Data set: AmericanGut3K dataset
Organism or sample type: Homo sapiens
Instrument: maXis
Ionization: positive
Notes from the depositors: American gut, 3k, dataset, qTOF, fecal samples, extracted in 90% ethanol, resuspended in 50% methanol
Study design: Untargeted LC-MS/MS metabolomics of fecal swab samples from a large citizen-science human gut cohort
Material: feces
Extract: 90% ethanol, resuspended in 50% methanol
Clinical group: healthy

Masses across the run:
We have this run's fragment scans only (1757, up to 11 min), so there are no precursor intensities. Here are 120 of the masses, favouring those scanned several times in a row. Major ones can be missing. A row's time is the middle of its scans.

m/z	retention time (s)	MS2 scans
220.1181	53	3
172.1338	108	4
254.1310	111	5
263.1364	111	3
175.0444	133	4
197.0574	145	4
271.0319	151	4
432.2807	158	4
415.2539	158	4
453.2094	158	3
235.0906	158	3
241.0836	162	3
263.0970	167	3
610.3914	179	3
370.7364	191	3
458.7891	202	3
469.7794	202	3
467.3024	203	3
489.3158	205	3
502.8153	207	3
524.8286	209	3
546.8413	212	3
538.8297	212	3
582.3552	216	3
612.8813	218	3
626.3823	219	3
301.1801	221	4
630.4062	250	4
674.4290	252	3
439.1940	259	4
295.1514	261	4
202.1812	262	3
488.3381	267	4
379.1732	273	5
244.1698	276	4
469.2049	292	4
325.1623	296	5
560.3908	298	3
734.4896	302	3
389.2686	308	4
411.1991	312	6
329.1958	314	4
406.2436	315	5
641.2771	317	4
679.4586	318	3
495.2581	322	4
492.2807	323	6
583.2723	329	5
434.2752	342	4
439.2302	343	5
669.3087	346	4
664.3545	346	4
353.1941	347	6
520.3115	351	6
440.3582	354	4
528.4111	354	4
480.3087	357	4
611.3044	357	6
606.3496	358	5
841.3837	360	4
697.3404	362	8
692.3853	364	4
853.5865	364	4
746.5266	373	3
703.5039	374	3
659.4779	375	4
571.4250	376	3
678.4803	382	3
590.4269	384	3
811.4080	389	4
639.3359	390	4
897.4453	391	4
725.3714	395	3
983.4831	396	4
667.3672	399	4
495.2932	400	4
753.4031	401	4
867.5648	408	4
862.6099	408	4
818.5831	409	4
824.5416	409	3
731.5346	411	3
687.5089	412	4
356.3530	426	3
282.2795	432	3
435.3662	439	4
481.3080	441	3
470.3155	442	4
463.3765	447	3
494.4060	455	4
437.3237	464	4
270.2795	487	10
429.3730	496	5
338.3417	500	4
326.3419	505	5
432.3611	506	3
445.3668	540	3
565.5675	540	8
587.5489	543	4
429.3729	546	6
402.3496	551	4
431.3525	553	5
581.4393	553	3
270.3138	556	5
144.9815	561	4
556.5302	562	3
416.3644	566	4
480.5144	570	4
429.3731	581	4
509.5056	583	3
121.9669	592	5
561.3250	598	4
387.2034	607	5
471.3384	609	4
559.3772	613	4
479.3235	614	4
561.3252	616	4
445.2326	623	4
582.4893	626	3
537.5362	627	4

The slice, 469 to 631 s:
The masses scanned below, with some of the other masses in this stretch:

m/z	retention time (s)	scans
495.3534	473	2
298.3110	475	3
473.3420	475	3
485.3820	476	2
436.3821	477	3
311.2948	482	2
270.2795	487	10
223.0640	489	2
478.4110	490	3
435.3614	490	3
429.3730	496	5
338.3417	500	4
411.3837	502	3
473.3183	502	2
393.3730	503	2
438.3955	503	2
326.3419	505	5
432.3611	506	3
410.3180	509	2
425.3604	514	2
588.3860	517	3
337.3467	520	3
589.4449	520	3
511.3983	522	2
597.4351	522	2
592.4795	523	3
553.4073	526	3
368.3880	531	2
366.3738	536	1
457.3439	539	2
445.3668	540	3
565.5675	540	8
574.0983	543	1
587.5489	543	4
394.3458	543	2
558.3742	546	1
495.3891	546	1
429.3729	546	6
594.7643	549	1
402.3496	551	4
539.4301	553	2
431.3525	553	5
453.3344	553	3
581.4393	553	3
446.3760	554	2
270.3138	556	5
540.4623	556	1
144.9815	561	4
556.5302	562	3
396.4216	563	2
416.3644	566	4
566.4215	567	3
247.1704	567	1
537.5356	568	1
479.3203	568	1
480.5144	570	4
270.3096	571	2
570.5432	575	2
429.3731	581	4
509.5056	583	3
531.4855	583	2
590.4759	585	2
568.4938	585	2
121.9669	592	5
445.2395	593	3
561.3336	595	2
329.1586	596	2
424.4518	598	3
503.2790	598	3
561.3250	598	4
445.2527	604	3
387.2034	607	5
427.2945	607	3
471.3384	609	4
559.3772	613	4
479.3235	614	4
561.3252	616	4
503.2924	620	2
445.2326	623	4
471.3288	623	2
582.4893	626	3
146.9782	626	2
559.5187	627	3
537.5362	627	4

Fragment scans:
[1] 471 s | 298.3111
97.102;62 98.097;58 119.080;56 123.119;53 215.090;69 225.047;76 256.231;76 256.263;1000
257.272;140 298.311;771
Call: C19H40NO+; most likely C19H39NO as [M+H]+. No structure assigned. Confidence 0.92. Likely class: Fatty Acyls. This scan alone may not settle the call.
Annotated peaks:
  97.102: C7H13+
  98.097: C6H12N+
  256.263: C16H34NO+
  298.311: C19H40NO+ precursor

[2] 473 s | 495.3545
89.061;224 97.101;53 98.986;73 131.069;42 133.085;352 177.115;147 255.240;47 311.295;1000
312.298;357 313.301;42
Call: Tentative composition C24H52N2O6P+. This scan alone may not settle the call. Confidence 0.71.
Annotated peaks:
  97.101: C7H13+
  311.295: C20H39O2+

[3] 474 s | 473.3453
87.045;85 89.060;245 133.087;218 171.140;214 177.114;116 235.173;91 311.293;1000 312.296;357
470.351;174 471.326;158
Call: Tentative composition C26H49O7+. Confidence 0.58.
Annotated peaks:
  87.045: C4H7O2+
  311.293: C20H39O2+

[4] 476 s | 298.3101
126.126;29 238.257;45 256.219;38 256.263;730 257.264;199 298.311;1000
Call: C19H40NO+; most likely C19H39NO as [M+H]+. No structure assigned. This scan alone may not settle the call. Confidence 0.84.
Annotated peaks:
  256.263: C16H34NO+
  298.311: C19H40NO+ precursor
Structure candidates for C19H39NO [M+H]+, most likely first:
  Hexadecanoic acid propylamide, CCCCCCCCCCCCCCCC(=O)NCCC (24%)
  Palmitoylisopropylamide, CCCCCCCCCCCCCCCC(=O)NC(C)C (5%)
  something else (71%)

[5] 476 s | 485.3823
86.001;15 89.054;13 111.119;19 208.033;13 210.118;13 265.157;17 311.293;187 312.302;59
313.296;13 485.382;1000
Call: Tentative composition C28H53O6+. Confidence 0.50.
Annotated peaks:
  311.293: C20H39O2+
  485.382: C28H53O6+ precursor

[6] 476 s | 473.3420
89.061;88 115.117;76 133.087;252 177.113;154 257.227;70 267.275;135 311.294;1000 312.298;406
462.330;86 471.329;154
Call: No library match. No confident formula.

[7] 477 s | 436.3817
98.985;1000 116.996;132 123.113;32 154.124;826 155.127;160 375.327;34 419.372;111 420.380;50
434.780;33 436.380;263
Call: C27H50NO3+; most likely C27H49NO3 as [M+H]+. No structure assigned. Much of the strong signal is not assigned to this ion.

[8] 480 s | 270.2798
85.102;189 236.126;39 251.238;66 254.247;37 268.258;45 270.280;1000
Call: C17H36NO+; most likely C17H35NO as [M+H]+. No structure assigned. Confidence 0.72.
Annotated peaks:
  85.102: C6H13+
  254.247: C16H32NO+
  270.280: C17H36NO+ precursor

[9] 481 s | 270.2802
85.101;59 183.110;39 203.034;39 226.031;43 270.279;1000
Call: Tentative composition C17H36NO+.

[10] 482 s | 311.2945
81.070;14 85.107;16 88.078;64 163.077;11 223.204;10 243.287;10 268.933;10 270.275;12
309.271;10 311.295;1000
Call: The ion is C20H39O2+. This scan alone may not settle the call.

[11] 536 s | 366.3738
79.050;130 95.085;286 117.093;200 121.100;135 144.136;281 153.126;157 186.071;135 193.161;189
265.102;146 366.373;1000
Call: Tentative composition C24H48NO+. This scan alone may not settle the call.

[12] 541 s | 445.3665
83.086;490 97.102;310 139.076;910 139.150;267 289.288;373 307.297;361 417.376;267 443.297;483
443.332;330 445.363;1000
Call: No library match. No confident formula. Low-mass fragments fit 97.102 C7H13+, 83.086 C6H11+.

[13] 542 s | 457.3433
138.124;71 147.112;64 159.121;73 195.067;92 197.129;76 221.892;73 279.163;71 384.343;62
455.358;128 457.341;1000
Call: Tentative composition C28H45N2O3+. This scan alone may not settle the call.

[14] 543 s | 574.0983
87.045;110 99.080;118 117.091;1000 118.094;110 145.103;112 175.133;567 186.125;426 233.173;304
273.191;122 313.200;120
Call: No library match. No confident formula. Low-mass fragments fit 117.091 C6H13O2+.

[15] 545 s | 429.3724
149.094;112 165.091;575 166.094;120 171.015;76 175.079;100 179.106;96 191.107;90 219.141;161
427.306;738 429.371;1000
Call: Tentative composition C29H49O2+.

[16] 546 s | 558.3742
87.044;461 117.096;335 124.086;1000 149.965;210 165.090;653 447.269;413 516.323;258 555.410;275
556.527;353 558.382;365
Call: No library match. No confident formula. Low-mass fragments fit 124.086 C6H10N3+, 87.044 C4H7O2+.

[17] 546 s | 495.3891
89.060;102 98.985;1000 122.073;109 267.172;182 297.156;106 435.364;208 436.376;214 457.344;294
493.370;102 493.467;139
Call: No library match. No confident formula. Low-mass fragments fit 89.060 C4H9O2+.

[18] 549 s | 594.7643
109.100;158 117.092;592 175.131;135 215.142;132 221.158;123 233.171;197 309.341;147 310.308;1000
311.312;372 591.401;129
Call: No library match. No confident formula. Low-mass fragments fit 117.092 C6H13O2+.

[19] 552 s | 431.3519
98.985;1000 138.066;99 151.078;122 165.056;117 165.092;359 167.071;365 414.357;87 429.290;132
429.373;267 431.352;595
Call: Tentative composition C28H47O3+. This scan alone may not settle the call. Much of the strong signal is not assigned to this ion.

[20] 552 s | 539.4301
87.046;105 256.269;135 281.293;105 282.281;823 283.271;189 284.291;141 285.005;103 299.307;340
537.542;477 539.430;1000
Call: Tentative composition C30H60NaO6+. Another ion of the same compound would help confirm this. Much of the strong signal is not assigned to this ion.

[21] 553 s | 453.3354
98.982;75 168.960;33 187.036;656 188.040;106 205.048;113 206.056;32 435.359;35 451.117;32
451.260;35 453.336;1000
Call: The ion is C30H45O3+. This scan alone may not settle the call.

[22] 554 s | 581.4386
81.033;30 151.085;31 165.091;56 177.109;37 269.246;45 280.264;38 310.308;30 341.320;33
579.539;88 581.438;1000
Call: Tentative composition C32H62NaO7+. This scan alone may not settle the call.

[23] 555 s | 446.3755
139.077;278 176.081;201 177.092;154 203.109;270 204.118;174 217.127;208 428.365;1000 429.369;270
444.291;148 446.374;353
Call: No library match. Formula candidates: C27H48N3O2+ 0.15. Mass differences fit H2O to 428.365.

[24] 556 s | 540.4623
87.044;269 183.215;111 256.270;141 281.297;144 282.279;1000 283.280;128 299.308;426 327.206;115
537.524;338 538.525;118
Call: Tentative composition C32H62NO5+. Much of the strong signal is not assigned to this ion.

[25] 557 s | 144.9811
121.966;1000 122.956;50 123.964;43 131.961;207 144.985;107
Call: Likely inorganic or metal-containing ion. Confidence 0.80.

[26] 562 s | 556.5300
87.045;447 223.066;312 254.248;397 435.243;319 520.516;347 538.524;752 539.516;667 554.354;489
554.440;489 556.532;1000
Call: Tentative composition C34H70NO4+. Much of the strong signal is not assigned to this ion.

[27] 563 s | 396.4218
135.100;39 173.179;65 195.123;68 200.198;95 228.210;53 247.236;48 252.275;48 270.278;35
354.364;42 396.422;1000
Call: Tentative composition C26H54NO+. This scan alone may not settle the call.

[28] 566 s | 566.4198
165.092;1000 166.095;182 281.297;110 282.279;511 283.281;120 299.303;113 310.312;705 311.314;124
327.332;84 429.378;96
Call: Tentative composition C36H56NO4+. This scan alone may not settle the call.

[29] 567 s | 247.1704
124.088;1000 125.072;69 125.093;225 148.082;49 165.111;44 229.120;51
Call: Tentative composition C16H23O2+. Confidence 0.54.

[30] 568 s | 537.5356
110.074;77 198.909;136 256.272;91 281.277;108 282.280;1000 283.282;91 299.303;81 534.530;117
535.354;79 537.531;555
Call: Tentative composition C34H69N2O2+. Confidence 0.67. Likely class: Fatty Acyls.
Annotated peaks:
  282.280: C18H36NO+
  537.531: C34H69N2O2+ precursor
Structure candidates for C34H68N2O2 [M+H]+, most likely first:
  N-[2-(hexadecanoylamino)ethyl]hexadecanamide, CCCCCCCCCCCCCCCC(=O)NCCNC(=O)CCCCCCCCCCCCCCC (38%)
  2-hexyl-N-[2-(2-hexyldecanoylamino)ethyl]decanamide, CCCCCCCCC(CCCCCC)C(=O)NCCNC(=O)C(CCCCCC)CCCCCCCC (3%)
  something else (59%)

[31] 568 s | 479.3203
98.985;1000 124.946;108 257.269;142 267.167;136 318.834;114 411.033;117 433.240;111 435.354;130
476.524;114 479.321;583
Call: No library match. No confident formula.

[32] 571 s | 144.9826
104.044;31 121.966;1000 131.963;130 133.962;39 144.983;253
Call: Likely inorganic or metal-containing ion. Confidence 0.80.

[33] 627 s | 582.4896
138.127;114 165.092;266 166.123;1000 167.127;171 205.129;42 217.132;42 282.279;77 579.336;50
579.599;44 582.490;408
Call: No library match. No confident formula. Low-mass fragments fit 166.123 C10H16NO+, 165.092 C10H13O2+, 138.127 C9H16N+.

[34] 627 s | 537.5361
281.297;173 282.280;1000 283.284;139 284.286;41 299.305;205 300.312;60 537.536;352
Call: C34H69N2O2+; most likely C34H68N2O2 as [M+H]+. No structure assigned. This scan alone may not settle the call. Confidence 0.93.
Annotated peaks:
  282.280: C18H36NO+
  299.305: C18H39N2O+
  537.536: C34H69N2O2+ precursor
Structure candidates for C34H68N2O2 [M+H]+, most likely first:
  N-[2-(hexadecanoylamino)ethyl]hexadecanamide, CCCCCCCCCCCCCCCC(=O)NCCNC(=O)CCCCCCCCCCCCCCC (45%)
  something else (55%)

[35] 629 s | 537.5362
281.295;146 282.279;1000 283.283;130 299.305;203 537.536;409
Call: [M+H]+ of C34H68N2O2; a weak lead is N-[2-(hexadecanoylamino)ethyl]hexadecanamide, CCCCCCCCCCCCCCCC(=O)NCCNC(=O)CCCCCCCCCCCCCCC or something close to it. Confidence 0.68.
Annotated peaks:
  281.295: C18H37N2+
  282.279: C18H36NO+
  299.305: C18H39N2O+
  537.536: C34H69N2O2+ precursor

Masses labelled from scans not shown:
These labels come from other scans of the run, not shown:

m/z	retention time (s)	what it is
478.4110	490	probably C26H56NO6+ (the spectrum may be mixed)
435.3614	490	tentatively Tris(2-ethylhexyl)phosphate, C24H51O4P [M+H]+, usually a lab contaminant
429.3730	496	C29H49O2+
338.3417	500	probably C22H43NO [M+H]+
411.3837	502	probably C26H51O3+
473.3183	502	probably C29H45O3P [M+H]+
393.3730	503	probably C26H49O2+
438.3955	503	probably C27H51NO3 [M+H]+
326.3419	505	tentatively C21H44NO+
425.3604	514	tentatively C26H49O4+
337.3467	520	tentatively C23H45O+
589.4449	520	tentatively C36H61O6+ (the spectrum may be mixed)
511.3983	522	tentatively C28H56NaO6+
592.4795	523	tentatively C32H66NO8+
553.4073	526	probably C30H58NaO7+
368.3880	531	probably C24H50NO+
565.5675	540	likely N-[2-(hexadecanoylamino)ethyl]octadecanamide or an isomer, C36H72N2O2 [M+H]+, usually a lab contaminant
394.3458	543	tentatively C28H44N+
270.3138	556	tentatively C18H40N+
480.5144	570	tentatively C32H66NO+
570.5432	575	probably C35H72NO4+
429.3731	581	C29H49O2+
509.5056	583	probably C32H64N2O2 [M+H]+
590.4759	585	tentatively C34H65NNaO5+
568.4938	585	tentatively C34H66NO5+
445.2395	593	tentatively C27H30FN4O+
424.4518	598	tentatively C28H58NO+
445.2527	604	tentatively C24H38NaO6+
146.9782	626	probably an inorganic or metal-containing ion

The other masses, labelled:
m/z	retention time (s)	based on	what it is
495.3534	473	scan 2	tentatively C24H52N2O6P+
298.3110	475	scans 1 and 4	probably C19H39NO [M+H]+
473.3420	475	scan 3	tentatively C26H49O7+
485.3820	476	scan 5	tentatively C28H53O6+
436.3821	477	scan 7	probably C27H49NO3 [M+H]+ (the spectrum may be mixed)
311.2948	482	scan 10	probably C20H39O2+
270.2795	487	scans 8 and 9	probably C17H35NO [M+H]+
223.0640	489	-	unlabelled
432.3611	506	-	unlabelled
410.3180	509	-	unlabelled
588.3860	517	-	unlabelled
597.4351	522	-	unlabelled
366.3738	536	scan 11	tentatively C24H48NO+
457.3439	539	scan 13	tentatively C28H45N2O3+
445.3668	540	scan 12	unlabelled
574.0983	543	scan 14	unlabelled
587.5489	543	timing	probably [M+Na]+ of the molecule that gives 565.5675 (likely N-[2-(hexadecanoylamino)ethyl]octadecanamide or an isomer), usually a lab contaminant
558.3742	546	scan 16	unlabelled
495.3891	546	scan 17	unlabelled
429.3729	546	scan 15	tentatively C29H49O2+
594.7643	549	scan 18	unlabelled
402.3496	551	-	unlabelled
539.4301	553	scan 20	tentatively C30H60NaO6+ (the spectrum may be mixed)
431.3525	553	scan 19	tentatively C28H47O3+ (the spectrum may be mixed)
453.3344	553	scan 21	probably C30H45O3+
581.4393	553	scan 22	tentatively C32H62NaO7+
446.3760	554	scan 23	unlabelled
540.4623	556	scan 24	tentatively C32H62NO5+ (the spectrum may be mixed)
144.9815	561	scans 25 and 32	probably an inorganic or metal-containing ion
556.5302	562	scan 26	tentatively C34H70NO4+ (the spectrum may be mixed)
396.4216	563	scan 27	tentatively C26H54NO+
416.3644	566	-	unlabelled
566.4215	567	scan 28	tentatively C36H56NO4+
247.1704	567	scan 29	tentatively C16H23O2+
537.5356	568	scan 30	tentatively C34H69N2O2+
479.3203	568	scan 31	unlabelled
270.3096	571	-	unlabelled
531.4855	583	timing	probably [M+Na]+ of the molecule that gives 509.5056 (C32H64N2O2)
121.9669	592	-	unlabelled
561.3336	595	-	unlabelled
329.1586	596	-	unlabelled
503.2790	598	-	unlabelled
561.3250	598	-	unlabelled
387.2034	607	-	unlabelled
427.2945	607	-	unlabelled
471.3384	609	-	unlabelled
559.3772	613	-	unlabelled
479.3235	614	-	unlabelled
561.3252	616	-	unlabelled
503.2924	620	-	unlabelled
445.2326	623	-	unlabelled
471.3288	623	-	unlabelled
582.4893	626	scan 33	unlabelled
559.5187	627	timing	probably [M+Na]+ of the molecule that gives 537.5362 (tentatively N-[2-(hexadecanoylamino)ethyl]hexadecanamide or an isomer), usually a lab contaminant
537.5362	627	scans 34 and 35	tentatively N-[2-(hexadecanoylamino)ethyl]hexadecanamide or an isomer, C34H68N2O2 [M+H]+, usually a lab contaminant

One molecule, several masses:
- At 540 s, 2 masses probably come from one molecule, likely N-[2-(hexadecanoylamino)ethyl]octadecanamide or an isomer (C36H72N2O2), usually a lab contaminant: 565.5675 [M+H]+ and 587.5489 [M+Na]+.
- At 583 s, 2 masses probably come from one molecule, C32H64N2O2: 509.5056 [M+H]+ and 531.4855 [M+Na]+.
- At 627 s, 2 masses probably come from one molecule, tentatively N-[2-(hexadecanoylamino)ethyl]hexadecanamide or an isomer (C34H68N2O2), usually a lab contaminant: 537.5362 [M+H]+ and 559.5187 [M+Na]+.